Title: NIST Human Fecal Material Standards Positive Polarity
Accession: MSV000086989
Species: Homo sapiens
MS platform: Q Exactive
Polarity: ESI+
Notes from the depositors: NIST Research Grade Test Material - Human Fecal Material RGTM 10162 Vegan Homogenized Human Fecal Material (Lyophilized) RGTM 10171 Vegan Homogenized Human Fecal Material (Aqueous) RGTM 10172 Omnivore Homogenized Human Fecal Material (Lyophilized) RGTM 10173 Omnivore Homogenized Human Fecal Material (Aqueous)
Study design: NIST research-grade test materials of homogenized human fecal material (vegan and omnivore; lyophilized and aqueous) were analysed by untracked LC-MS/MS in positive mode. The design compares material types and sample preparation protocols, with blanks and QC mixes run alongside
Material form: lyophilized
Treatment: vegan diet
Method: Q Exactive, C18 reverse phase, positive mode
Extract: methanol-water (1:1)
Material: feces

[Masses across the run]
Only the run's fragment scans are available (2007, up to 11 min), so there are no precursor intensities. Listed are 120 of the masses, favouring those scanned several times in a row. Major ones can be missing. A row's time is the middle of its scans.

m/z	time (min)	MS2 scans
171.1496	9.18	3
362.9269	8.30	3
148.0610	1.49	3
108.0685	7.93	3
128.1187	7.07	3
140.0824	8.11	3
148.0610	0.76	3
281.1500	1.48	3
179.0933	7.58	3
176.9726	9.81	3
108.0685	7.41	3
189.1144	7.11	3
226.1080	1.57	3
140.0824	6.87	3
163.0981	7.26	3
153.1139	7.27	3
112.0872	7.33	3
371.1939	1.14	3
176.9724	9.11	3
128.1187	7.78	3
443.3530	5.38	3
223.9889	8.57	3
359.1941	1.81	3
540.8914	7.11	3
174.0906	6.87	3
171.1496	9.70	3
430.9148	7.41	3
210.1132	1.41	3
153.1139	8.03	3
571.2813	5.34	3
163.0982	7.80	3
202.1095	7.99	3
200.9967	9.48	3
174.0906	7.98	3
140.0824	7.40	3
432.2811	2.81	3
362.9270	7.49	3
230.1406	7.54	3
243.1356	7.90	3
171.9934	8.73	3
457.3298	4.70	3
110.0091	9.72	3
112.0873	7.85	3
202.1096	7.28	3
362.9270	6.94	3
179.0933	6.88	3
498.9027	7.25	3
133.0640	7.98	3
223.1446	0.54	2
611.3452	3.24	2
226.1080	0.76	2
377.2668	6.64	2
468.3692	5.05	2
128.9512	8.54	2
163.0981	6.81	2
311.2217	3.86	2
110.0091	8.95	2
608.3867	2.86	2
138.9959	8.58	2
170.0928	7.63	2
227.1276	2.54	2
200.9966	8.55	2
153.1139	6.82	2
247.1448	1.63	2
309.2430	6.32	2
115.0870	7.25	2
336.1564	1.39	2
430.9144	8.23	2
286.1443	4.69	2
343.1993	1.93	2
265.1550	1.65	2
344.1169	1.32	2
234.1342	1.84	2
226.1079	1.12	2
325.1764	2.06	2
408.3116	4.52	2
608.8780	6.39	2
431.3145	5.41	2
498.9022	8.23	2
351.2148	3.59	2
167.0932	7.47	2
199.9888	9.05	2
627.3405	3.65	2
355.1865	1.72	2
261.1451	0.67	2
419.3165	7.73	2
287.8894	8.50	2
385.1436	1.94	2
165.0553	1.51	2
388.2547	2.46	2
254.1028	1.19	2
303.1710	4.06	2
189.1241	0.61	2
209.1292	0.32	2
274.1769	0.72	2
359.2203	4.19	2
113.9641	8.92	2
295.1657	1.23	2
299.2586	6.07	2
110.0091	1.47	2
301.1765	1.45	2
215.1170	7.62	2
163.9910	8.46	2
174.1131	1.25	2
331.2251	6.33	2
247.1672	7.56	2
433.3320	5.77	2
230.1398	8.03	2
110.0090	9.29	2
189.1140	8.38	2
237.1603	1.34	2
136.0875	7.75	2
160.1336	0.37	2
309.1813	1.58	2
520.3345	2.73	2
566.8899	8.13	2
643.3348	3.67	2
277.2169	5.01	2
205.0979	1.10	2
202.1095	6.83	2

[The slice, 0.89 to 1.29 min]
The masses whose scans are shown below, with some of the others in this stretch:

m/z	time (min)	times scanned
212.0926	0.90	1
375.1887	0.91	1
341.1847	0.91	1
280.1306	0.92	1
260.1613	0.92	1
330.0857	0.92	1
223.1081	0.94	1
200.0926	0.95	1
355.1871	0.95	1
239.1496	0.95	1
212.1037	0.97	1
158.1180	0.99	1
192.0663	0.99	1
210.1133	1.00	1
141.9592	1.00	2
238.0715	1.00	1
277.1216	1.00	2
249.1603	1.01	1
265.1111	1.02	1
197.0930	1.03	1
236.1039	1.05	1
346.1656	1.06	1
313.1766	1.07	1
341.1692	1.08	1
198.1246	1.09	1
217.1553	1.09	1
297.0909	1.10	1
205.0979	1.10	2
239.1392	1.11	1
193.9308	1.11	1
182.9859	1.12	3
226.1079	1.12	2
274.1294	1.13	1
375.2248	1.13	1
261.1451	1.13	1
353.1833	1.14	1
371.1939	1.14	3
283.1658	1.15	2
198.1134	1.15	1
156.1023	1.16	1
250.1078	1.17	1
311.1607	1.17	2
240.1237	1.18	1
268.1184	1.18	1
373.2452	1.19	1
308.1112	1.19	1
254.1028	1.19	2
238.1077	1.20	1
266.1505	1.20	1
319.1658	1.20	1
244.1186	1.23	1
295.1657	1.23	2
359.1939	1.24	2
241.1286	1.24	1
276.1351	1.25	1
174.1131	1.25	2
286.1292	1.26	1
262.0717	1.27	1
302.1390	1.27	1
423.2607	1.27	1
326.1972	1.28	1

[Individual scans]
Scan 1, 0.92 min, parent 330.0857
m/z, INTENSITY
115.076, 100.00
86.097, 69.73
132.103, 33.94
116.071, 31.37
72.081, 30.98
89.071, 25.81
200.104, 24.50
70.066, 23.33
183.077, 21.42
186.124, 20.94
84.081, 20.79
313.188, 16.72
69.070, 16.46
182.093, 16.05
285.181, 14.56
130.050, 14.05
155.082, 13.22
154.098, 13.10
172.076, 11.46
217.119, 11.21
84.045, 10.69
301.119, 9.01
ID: Small ions: 155.082 C7H11N2O2+, 154.098 C7H12N3O+, 132.103 C6H14NO2+, 130.050 C5H8NO3+, 116.071 C5H10NO2+, 115.076 C6H11O2+, 89.071 C3H9N2O+, 86.097 C5H12N+, 84.081 C5H10N+, 84.045 C4H6NO+, 72.081 C4H10N+, 70.066 C4H8N+, 69.070 C5H9+. Possible markers: 86.097 (leucine or isoleucine immonium), 84.081 (lysine or pipecolate immonium), 70.066 (proline immonium). Candidate ion formulas, none certain: C13H17ClN3O5+, score 0.16. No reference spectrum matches.

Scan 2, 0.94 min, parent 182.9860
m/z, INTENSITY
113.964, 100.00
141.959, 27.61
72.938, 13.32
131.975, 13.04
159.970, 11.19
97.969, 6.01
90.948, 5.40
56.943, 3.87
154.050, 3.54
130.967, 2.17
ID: Likely inorganic or metal-containing ion.

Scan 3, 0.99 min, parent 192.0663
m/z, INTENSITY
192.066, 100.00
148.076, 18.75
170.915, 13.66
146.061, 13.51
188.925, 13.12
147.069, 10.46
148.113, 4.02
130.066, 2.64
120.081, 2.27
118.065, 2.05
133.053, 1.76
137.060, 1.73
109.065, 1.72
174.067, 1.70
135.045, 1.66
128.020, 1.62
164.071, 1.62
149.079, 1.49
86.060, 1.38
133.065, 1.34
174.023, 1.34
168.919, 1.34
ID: Composition C10H10NO3+; not identified further. Possibly formed in the source.
Peak assignments: 109.065 C7H9O+; 118.065 C8H8N+; 120.081 C8H10N+; 130.066 C9H8N+; 133.065 C9H9O+; 135.045 C8H7O2+; 137.060 C8H9O2+; 146.061 C9H8NO+; 147.069 C9H9NO+•; 148.076 C9H10NO+; 164.071 C9H10NO2+; 192.066 C10H10NO3+ precursor

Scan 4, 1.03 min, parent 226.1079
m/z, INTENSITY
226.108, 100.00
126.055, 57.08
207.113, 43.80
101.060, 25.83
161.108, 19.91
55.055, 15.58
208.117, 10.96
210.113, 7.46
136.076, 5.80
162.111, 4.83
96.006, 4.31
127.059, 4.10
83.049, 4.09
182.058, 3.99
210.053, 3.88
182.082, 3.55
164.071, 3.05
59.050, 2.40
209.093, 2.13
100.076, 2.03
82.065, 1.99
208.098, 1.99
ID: Ion C11H16NO4+, likely [M+H]+ of C11H15NO4; structure open.
Ranked candidates for C11H15NO4 [M+H]+: 5-(3-hydroxy-2-methyl-4-oxo-1-pyridinyl)pentanoic acid, Cc1c(O)c(=O)ccn1CCCCC(=O)O, p=0.17; not listed, p=0.83
Peak assignments: 55.055 C4H7+; 59.050 C3H7O+; 83.049 C5H7O+; 101.060 C5H9O2+; 126.055 C6H8NO2+; 136.076 C8H10NO+; 164.071 C9H10NO2+; 182.082 C9H12NO3+; 226.108 C11H16NO4+ precursor

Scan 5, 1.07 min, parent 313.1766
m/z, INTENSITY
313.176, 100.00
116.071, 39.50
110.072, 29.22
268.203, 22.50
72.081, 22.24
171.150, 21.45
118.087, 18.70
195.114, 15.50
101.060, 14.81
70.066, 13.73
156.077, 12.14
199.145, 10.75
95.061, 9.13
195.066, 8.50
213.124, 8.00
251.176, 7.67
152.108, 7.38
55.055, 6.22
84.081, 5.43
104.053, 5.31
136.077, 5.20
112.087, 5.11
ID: Ion C15H25N2O5+, likely [M+H]+ of C15H24N2O5; structure open. This scan alone may not settle the call.
Peak assignments: 55.055 C4H7+; 70.066 C4H8N+; 72.081 C4H10N+; 84.081 C5H10N+; 95.061 C5H7N2+; 101.060 C5H9O2+; 116.071 C5H10NO2+; 118.087 C5H12NO2+; 136.077 C8H10NO+; 152.108 C9H14NO+; 171.150 C9H19N2O+; 195.066 C10H11O4+; 195.114 C10H15N2O2+; 199.145 C10H19N2O2+; 213.124 C10H17N2O3+; 251.176 C14H23N2O2+; 313.176 C15H25N2O5+ precursor

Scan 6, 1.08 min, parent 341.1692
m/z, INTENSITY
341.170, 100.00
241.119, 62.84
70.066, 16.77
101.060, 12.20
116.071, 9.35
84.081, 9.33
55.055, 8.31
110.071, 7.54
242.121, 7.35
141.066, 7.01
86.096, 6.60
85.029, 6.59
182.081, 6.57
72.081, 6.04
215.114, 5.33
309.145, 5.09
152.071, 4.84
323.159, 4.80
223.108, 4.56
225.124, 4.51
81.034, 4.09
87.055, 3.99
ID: Small ions: 152.071 C8H10NO2+, 141.066 C6H9N2O2+, 116.071 C5H10NO2+, 110.071 C5H8N3+, 101.060 C5H9O2+, 87.055 C3H7N2O+, 86.096 C5H12N+, 85.029 C4H5O2+, 84.081 C5H10N+, 81.034 C5H5O+, 72.081 C4H10N+, 70.066 C4H8N+, 55.055 C4H7+. Possible markers: 70.066 (proline immonium). No confident formula. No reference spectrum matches.

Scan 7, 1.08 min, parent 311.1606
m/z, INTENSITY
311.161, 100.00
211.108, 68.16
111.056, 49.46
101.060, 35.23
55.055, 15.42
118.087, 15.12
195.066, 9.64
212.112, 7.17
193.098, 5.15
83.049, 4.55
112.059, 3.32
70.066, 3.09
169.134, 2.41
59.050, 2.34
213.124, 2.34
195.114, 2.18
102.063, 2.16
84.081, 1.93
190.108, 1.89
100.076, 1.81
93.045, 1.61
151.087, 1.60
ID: Ion C15H23N2O5+, likely [M+H]+ of C15H22N2O5; structure open. This scan alone may not settle the call.
Peak assignments: 55.055 C4H7+; 70.066 C4H8N+; 83.049 C5H7O+; 101.060 C5H9O2+; 111.056 C5H7N2O+; 118.087 C5H12NO2+; 193.098 C10H13N2O2+; 195.066 C10H11O4+; 211.108 C10H15N2O3+; 311.161 C15H23N2O5+ precursor

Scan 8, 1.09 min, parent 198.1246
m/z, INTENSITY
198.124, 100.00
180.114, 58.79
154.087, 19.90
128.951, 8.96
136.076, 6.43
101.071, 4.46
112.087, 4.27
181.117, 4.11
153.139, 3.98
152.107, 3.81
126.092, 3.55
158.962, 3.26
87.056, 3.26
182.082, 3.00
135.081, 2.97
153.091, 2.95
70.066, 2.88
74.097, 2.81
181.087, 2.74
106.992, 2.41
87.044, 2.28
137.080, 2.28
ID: Tentative composition C9H16N3O2+.
Peak assignments: 70.066 C4H8N+; 74.097 C4H12N+; 87.056 C3H7N2O+; 101.071 C4H9N2O+; 112.087 C5H10N3+; 126.092 C7H12NO+; 136.076 C8H10NO+; 154.087 C8H12NO2+; 180.114 C9H14N3O+; 198.124 C9H16N3O2+ precursor

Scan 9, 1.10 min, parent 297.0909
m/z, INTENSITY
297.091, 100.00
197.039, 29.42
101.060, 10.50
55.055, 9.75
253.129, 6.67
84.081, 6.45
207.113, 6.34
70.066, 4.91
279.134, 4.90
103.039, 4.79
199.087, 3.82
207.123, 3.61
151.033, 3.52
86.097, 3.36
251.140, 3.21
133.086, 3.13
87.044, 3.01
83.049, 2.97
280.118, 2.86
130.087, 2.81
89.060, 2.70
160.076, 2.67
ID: Neutral losses: C6H10O4 to 151.033. Candidate ion formulas, none certain: C13H17N2O4S+, score 0.54. If right, neutral C13H16N2O4S, [M+H]+. Assuming C13H17N2O4S+: assigned ions: 207.113 C11H15N2O2+, 199.087 C12H11N2O+, 197.039 C8H9N2O2S+, 160.076 C10H10NO+, 151.033 C7H7N2S+, 133.086 C6H13O3+, 130.087 C6H12NO2+, 103.039 C4H7O3+, 101.060 C5H9O2+, 89.060 C4H9O2+, 87.044 C4H7O2+, 86.097 C5H12N+, 84.081 C5H10N+, 83.049 C5H7O+, 70.066 C4H8N+, 55.055 C4H7+. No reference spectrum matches.

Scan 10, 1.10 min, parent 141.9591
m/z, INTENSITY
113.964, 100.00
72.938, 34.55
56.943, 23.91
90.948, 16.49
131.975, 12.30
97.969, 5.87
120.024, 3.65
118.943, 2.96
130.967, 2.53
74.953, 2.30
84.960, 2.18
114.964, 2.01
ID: Likely inorganic or metal-containing ion.

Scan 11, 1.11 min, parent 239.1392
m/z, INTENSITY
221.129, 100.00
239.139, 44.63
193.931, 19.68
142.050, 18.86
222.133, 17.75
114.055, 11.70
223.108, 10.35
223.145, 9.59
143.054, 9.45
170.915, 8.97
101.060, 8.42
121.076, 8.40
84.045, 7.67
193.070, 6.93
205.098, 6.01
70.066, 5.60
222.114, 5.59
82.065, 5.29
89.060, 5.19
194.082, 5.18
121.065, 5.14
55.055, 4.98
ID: Composition C12H19N2O3+; not identified further. This scan alone may not settle the call.
Peak assignments: 55.055 C4H7+; 70.066 C4H8N+; 82.065 C5H8N+; 84.045 C4H6NO+; 101.060 C5H9O2+; 114.055 C5H8NO2+; 121.065 C8H9O+; 121.076 C7H9N2+; 142.050 C6H8NO3+; 194.082 C10H12NO3+; 205.098 C11H13N2O2+; 221.129 C12H17N2O2+; 223.108 C11H15N2O3+; 239.139 C12H19N2O3+ precursor

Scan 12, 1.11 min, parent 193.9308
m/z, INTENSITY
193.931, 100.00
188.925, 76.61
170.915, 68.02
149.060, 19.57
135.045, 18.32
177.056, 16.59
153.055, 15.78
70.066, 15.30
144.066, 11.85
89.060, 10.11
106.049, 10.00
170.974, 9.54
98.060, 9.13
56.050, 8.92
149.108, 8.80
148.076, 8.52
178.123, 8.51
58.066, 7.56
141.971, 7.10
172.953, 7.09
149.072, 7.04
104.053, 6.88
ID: Reads as iron adduct ion (FeC3H5NO3Cl+). This scan alone may not settle the call.

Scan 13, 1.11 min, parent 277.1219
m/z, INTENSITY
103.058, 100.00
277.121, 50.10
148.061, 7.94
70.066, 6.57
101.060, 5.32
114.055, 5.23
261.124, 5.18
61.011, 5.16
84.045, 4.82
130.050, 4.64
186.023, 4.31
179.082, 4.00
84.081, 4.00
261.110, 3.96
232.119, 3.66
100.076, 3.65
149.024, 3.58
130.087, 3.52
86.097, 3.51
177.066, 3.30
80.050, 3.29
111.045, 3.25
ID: Candidate ion formulas, none certain: C11H21N2O4S+, score 0.88. If right, neutral C11H20N2O4S, [M+H]+. Assuming C11H21N2O4S+: fragments: 179.082 C9H11N2O2+, 148.061 C5H10NO4+, 130.050 C5H8NO3+, 114.055 C5H8NO2+, 103.058 C5H11S+, 101.060 C5H9O2+, 84.045 C4H6NO+, 70.066 C4H8N+, 61.011 C2H5S+. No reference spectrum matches.

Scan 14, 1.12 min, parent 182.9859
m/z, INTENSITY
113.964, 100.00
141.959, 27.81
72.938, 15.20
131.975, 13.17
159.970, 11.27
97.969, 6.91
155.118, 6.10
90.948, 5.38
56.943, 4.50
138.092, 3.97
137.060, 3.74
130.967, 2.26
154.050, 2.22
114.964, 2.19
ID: Likely inorganic or metal-containing ion.

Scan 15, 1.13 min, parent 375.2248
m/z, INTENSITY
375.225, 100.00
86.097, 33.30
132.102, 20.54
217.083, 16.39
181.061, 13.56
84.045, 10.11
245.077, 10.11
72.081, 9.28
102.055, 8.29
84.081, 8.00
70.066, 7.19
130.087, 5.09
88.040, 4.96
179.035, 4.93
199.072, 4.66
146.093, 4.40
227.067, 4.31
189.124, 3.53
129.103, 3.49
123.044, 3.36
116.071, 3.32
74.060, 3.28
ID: Tentative composition C16H31N4O6+. Another ion of the same compound would help confirm this.
Peak assignments: 70.066 C4H8N+; 72.081 C4H10N+; 74.060 C3H8NO+; 84.045 C4H6NO+; 84.081 C5H10N+; 86.097 C5H12N+; 88.040 C3H6NO2+; 102.055 C4H8NO2+; 116.071 C5H10NO2+; 123.044 C7H7O2+; 129.103 C6H13N2O+; 130.087 C6H12NO2+; 132.102 C6H14NO2+; 146.093 C5H12N3O2+; 179.035 C9H7O4+; 181.061 C8H9N2O3+; 189.124 C8H17N2O3+; 199.072 C8H11N2O4+; 217.083 C8H13N2O5+; 245.077 C9H13N2O6+; 375.225 C16H31N4O6+ precursor

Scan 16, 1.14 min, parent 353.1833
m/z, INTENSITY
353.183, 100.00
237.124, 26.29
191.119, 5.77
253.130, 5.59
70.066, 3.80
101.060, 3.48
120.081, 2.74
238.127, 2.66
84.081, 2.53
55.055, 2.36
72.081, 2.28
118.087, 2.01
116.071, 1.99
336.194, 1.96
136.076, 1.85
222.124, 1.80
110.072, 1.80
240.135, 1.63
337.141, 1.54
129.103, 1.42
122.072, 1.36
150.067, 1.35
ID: Small ions: 136.076 C8H10NO+, 129.103 C6H13N2O+, 122.072 C6H8N3+, 120.081 C8H10N+, 118.087 C5H12NO2+, 116.071 C5H10NO2+, 110.072 C5H8N3+, 101.060 C5H9O2+, 84.081 C5H10N+, 72.081 C4H10N+, 70.066 C4H8N+, 55.055 C4H7+. Candidate ion formulas, none certain: C16H25N4O5+, score 0.44. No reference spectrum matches.

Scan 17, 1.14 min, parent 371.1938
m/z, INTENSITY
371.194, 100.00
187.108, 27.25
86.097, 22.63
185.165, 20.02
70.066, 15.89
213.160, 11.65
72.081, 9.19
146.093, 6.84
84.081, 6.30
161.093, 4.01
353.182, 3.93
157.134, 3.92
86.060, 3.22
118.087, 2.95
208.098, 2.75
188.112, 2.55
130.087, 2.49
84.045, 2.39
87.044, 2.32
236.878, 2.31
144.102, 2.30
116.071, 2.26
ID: Tentative composition C16H27N4O6+. The call may need more than this one scan.
Peak assignments: 70.066 C4H8N+; 72.081 C4H10N+; 84.045 C4H6NO+; 84.081 C5H10N+; 86.060 C4H8NO+; 86.097 C5H12N+; 87.044 C4H7O2+; 116.071 C5H10NO2+; 118.087 C5H12NO2+; 130.087 C6H12NO2+; 144.102 C7H14NO2+; 146.093 C5H12N3O2+; 157.134 C8H17N2O+; 161.093 C6H13N2O3+; 185.165 C10H21N2O+; 187.108 C8H15N2O3+; 208.098 C11H14NO3+; 213.160 C11H21N2O2+; 353.182 C16H25N4O5+; 371.194 C16H27N4O6+ precursor

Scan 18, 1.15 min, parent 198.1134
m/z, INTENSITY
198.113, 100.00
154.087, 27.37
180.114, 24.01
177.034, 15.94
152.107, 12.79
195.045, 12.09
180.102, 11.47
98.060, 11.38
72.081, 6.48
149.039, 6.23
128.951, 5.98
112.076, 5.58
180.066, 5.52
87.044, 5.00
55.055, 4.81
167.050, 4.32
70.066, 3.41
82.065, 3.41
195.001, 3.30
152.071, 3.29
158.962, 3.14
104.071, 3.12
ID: Tentative composition C10H16NO3+. Another ion of the same compound would help confirm this.
Peak assignments: 55.055 C4H7+; 70.066 C4H8N+; 72.081 C4H10N+; 82.065 C5H8N+; 87.044 C4H7O2+; 98.060 C5H8NO+; 104.071 C4H10NO2+; 112.076 C6H10NO+; 152.071 C8H10NO2+; 152.107 C9H14NO+; 154.087 C8H12NO2+; 180.102 C10H14NO2+; 198.113 C10H16NO3+ precursor

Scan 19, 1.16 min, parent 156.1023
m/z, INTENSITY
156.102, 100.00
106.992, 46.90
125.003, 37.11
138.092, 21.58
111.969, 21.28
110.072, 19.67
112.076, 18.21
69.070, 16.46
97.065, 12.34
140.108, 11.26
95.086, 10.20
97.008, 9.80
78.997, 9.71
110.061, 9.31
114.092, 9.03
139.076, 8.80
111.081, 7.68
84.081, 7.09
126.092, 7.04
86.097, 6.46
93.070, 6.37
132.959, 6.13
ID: Ion C8H14NO2+, likely [M+H]+ of C8H13NO2; structure open.

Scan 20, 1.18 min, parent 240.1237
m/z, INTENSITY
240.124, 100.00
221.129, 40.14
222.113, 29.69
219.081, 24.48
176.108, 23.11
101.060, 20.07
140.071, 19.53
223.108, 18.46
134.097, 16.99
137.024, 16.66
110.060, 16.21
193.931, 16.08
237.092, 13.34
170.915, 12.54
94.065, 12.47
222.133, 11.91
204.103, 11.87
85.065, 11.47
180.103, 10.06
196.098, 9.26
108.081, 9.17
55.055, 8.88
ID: Tentative composition C12H18NO4+.
Peak assignments: 55.055 C4H7+; 85.065 C5H9O+; 94.065 C6H8N+; 101.060 C5H9O2+; 108.081 C7H10N+; 110.060 C6H8NO+; 134.097 C9H12N+; 137.024 C7H5O3+; 140.071 C7H10NO2+; 176.108 C11H14NO+; 180.103 C10H14NO2+; 196.098 C10H14NO3+; 204.103 C12H14NO2+; 222.113 C12H16NO3+; 240.124 C12H18NO4+ precursor

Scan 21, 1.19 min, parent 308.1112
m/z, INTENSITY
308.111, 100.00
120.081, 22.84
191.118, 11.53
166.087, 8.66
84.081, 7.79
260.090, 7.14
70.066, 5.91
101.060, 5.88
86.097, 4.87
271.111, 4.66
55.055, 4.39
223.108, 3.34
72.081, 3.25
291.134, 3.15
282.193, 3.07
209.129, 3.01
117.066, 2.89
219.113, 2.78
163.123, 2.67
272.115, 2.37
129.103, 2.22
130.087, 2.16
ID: Tentative composition C13H19NNaO6+. Another ion of the same compound would help confirm this.
Peak assignments: 55.055 C4H7+; 70.066 C4H8N+; 72.081 C4H10N+; 84.081 C5H10N+; 86.097 C5H12N+; 101.060 C5H9O2+; 120.081 C8H10N+; 130.087 C6H12NO2+; 166.087 C9H12NO2+; 260.090 C12H15NNaO4+; 308.111 C13H19NNaO6+ precursor

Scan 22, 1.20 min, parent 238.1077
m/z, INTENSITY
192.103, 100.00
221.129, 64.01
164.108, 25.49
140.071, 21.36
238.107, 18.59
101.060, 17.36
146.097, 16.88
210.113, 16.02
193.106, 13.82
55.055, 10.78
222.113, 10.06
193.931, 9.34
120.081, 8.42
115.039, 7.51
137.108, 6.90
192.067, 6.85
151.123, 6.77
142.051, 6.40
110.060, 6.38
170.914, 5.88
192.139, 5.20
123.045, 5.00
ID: Ion C12H16NO4+, likely [M+H]+ of C12H15NO4; structure open.
Ranked candidates for C12H15NO4 [M+H]+: CC1OC(=O)C(n2c(C=O)ccc2CO)C1C, p=0.05; CC1OC(=O)Cn2c(C=O)ccc2C(O)C1C, p=0.04; CC(C)=CC=C1C=C(C(=O)O)NC(C(=O)O)C1, p=0.03; not listed, p=0.88
Peak assignments: 55.055 C4H7+; 101.060 C5H9O2+; 110.060 C6H8NO+; 115.039 C5H7O3+; 120.081 C8H10N+; 123.045 C7H7O2+; 140.071 C7H10NO2+; 142.051 C6H8NO3+; 146.097 C10H12N+; 164.108 C10H14NO+; 192.067 C10H10NO3+; 192.103 C11H14NO2+; 210.113 C11H16NO3+; 238.107 C12H16NO4+ precursor

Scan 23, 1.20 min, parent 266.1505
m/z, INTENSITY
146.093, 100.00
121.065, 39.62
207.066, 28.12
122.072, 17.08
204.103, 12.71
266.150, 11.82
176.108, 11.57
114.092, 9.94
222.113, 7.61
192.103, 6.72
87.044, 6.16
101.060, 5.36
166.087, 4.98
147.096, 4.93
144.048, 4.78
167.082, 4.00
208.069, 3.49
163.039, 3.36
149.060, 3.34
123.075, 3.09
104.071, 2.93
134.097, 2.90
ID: Tentative composition C13H20N3O3+.
Peak assignments: 87.044 C4H7O2+; 101.060 C5H9O2+; 114.092 C6H12NO+; 121.065 C8H9O+; 122.072 C6H8N3+; 146.093 C5H12N3O2+; 166.087 C9H12NO2+; 167.082 C8H11N2O2+; 176.108 C11H14NO+; 192.103 C11H14NO2+; 204.103 C12H14NO2+; 222.113 C12H16NO3+; 266.150 C13H20N3O3+ precursor

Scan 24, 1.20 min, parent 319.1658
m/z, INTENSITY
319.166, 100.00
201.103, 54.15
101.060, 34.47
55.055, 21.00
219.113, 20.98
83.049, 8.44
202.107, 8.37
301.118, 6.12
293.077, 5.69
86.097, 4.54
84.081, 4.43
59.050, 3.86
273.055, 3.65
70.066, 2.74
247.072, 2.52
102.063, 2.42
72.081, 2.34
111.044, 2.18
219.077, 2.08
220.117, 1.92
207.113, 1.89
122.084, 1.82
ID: Small ions: 101.060 C5H9O2+, 86.097 C5H12N+, 84.081 C5H10N+, 83.049 C5H7O+, 70.066 C4H8N+, 59.050 C3H7O+, 55.055 C4H7+. Candidate ion formulas, none certain: C17H23N2O4+, score 0.46. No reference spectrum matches.

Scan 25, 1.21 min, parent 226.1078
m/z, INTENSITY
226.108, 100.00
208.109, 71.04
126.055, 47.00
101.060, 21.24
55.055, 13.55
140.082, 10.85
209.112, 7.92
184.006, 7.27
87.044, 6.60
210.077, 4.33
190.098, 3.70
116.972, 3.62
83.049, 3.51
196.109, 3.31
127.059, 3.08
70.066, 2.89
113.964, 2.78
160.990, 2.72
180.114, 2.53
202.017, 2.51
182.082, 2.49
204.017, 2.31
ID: Tentative composition C11H16NO4+.

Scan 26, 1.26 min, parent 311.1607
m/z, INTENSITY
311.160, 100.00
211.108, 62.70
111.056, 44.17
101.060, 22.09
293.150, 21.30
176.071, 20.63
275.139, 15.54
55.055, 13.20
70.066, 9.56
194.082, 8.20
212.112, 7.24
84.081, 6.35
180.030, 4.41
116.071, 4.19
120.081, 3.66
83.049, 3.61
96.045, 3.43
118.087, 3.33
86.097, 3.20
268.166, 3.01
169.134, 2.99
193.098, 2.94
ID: Ion C15H23N2O5+, likely [M+H]+ of C15H22N2O5; structure open. This scan alone may not settle the call.
Peak assignments: 55.055 C4H7+; 70.066 C4H8N+; 83.049 C5H7O+; 84.081 C5H10N+; 86.097 C5H12N+; 96.045 C5H6NO+; 101.060 C5H9O2+; 111.056 C5H7N2O+; 116.071 C5H10NO2+; 118.087 C5H12NO2+; 120.081 C8H10N+; 169.134 C9H17N2O+; 176.071 C10H10NO2+; 180.030 C8H6NO4+; 193.098 C10H13N2O2+; 194.082 C10H12NO3+; 211.108 C10H15N2O3+; 275.139 C15H19N2O3+; 293.150 C15H21N2O4+; 311.160 C15H23N2O5+ precursor

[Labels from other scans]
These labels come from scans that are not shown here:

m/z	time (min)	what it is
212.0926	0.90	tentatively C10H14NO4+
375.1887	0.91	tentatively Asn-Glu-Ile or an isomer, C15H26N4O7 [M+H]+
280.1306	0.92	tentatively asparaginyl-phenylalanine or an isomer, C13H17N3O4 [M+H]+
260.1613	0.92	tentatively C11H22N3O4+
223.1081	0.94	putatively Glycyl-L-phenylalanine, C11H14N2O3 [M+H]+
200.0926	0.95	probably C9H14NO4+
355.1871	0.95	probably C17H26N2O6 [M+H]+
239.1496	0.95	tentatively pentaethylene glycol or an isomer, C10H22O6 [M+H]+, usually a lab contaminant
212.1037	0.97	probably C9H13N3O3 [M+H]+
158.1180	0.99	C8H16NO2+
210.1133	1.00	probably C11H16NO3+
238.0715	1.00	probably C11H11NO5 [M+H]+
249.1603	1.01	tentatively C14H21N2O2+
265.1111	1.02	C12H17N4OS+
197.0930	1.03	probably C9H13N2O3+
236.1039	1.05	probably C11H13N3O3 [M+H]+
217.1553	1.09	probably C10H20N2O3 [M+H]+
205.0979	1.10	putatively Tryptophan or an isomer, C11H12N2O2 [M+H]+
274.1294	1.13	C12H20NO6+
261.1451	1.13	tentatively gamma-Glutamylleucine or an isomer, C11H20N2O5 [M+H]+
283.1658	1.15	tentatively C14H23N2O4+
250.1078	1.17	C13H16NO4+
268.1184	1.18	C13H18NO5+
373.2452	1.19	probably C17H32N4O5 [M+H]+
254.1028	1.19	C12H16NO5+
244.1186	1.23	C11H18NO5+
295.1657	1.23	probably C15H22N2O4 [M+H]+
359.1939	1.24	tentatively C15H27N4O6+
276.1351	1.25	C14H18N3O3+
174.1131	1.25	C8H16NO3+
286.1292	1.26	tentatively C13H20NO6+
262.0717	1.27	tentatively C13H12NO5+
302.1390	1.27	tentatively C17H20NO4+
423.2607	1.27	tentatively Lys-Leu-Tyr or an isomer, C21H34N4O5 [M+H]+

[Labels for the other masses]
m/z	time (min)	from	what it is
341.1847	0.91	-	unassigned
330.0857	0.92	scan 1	unassigned
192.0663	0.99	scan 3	C10H10NO3+
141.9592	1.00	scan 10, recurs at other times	probably an inorganic or metal-containing ion (perhaps background, or a peak's tail)
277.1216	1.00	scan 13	unassigned
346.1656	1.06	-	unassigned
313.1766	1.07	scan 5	probably C15H24N2O5 [M+H]+
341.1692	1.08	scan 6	unassigned
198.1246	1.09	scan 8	tentatively C9H16N3O2+
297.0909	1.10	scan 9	unassigned
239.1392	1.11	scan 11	probably C12H19N2O3+
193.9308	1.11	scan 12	probably an iron adduct ion
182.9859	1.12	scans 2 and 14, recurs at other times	probably an inorganic or metal-containing ion (perhaps background, or a peak's tail)
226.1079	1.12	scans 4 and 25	probably C11H15NO4 [M+H]+
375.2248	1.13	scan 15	tentatively C16H31N4O6+
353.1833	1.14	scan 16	unassigned
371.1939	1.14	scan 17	tentatively C16H27N4O6+
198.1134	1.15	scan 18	tentatively C10H16NO3+
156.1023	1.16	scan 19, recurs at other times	probably C8H13NO2 [M+H]+ (perhaps background, or a peak's tail)
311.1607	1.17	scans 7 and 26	probably C15H22N2O5 [M+H]+
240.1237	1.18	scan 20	tentatively C12H18NO4+
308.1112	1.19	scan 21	tentatively C13H19NNaO6+
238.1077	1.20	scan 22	probably C12H15NO4 [M+H]+
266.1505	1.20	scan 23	tentatively C13H20N3O3+
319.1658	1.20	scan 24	unassigned
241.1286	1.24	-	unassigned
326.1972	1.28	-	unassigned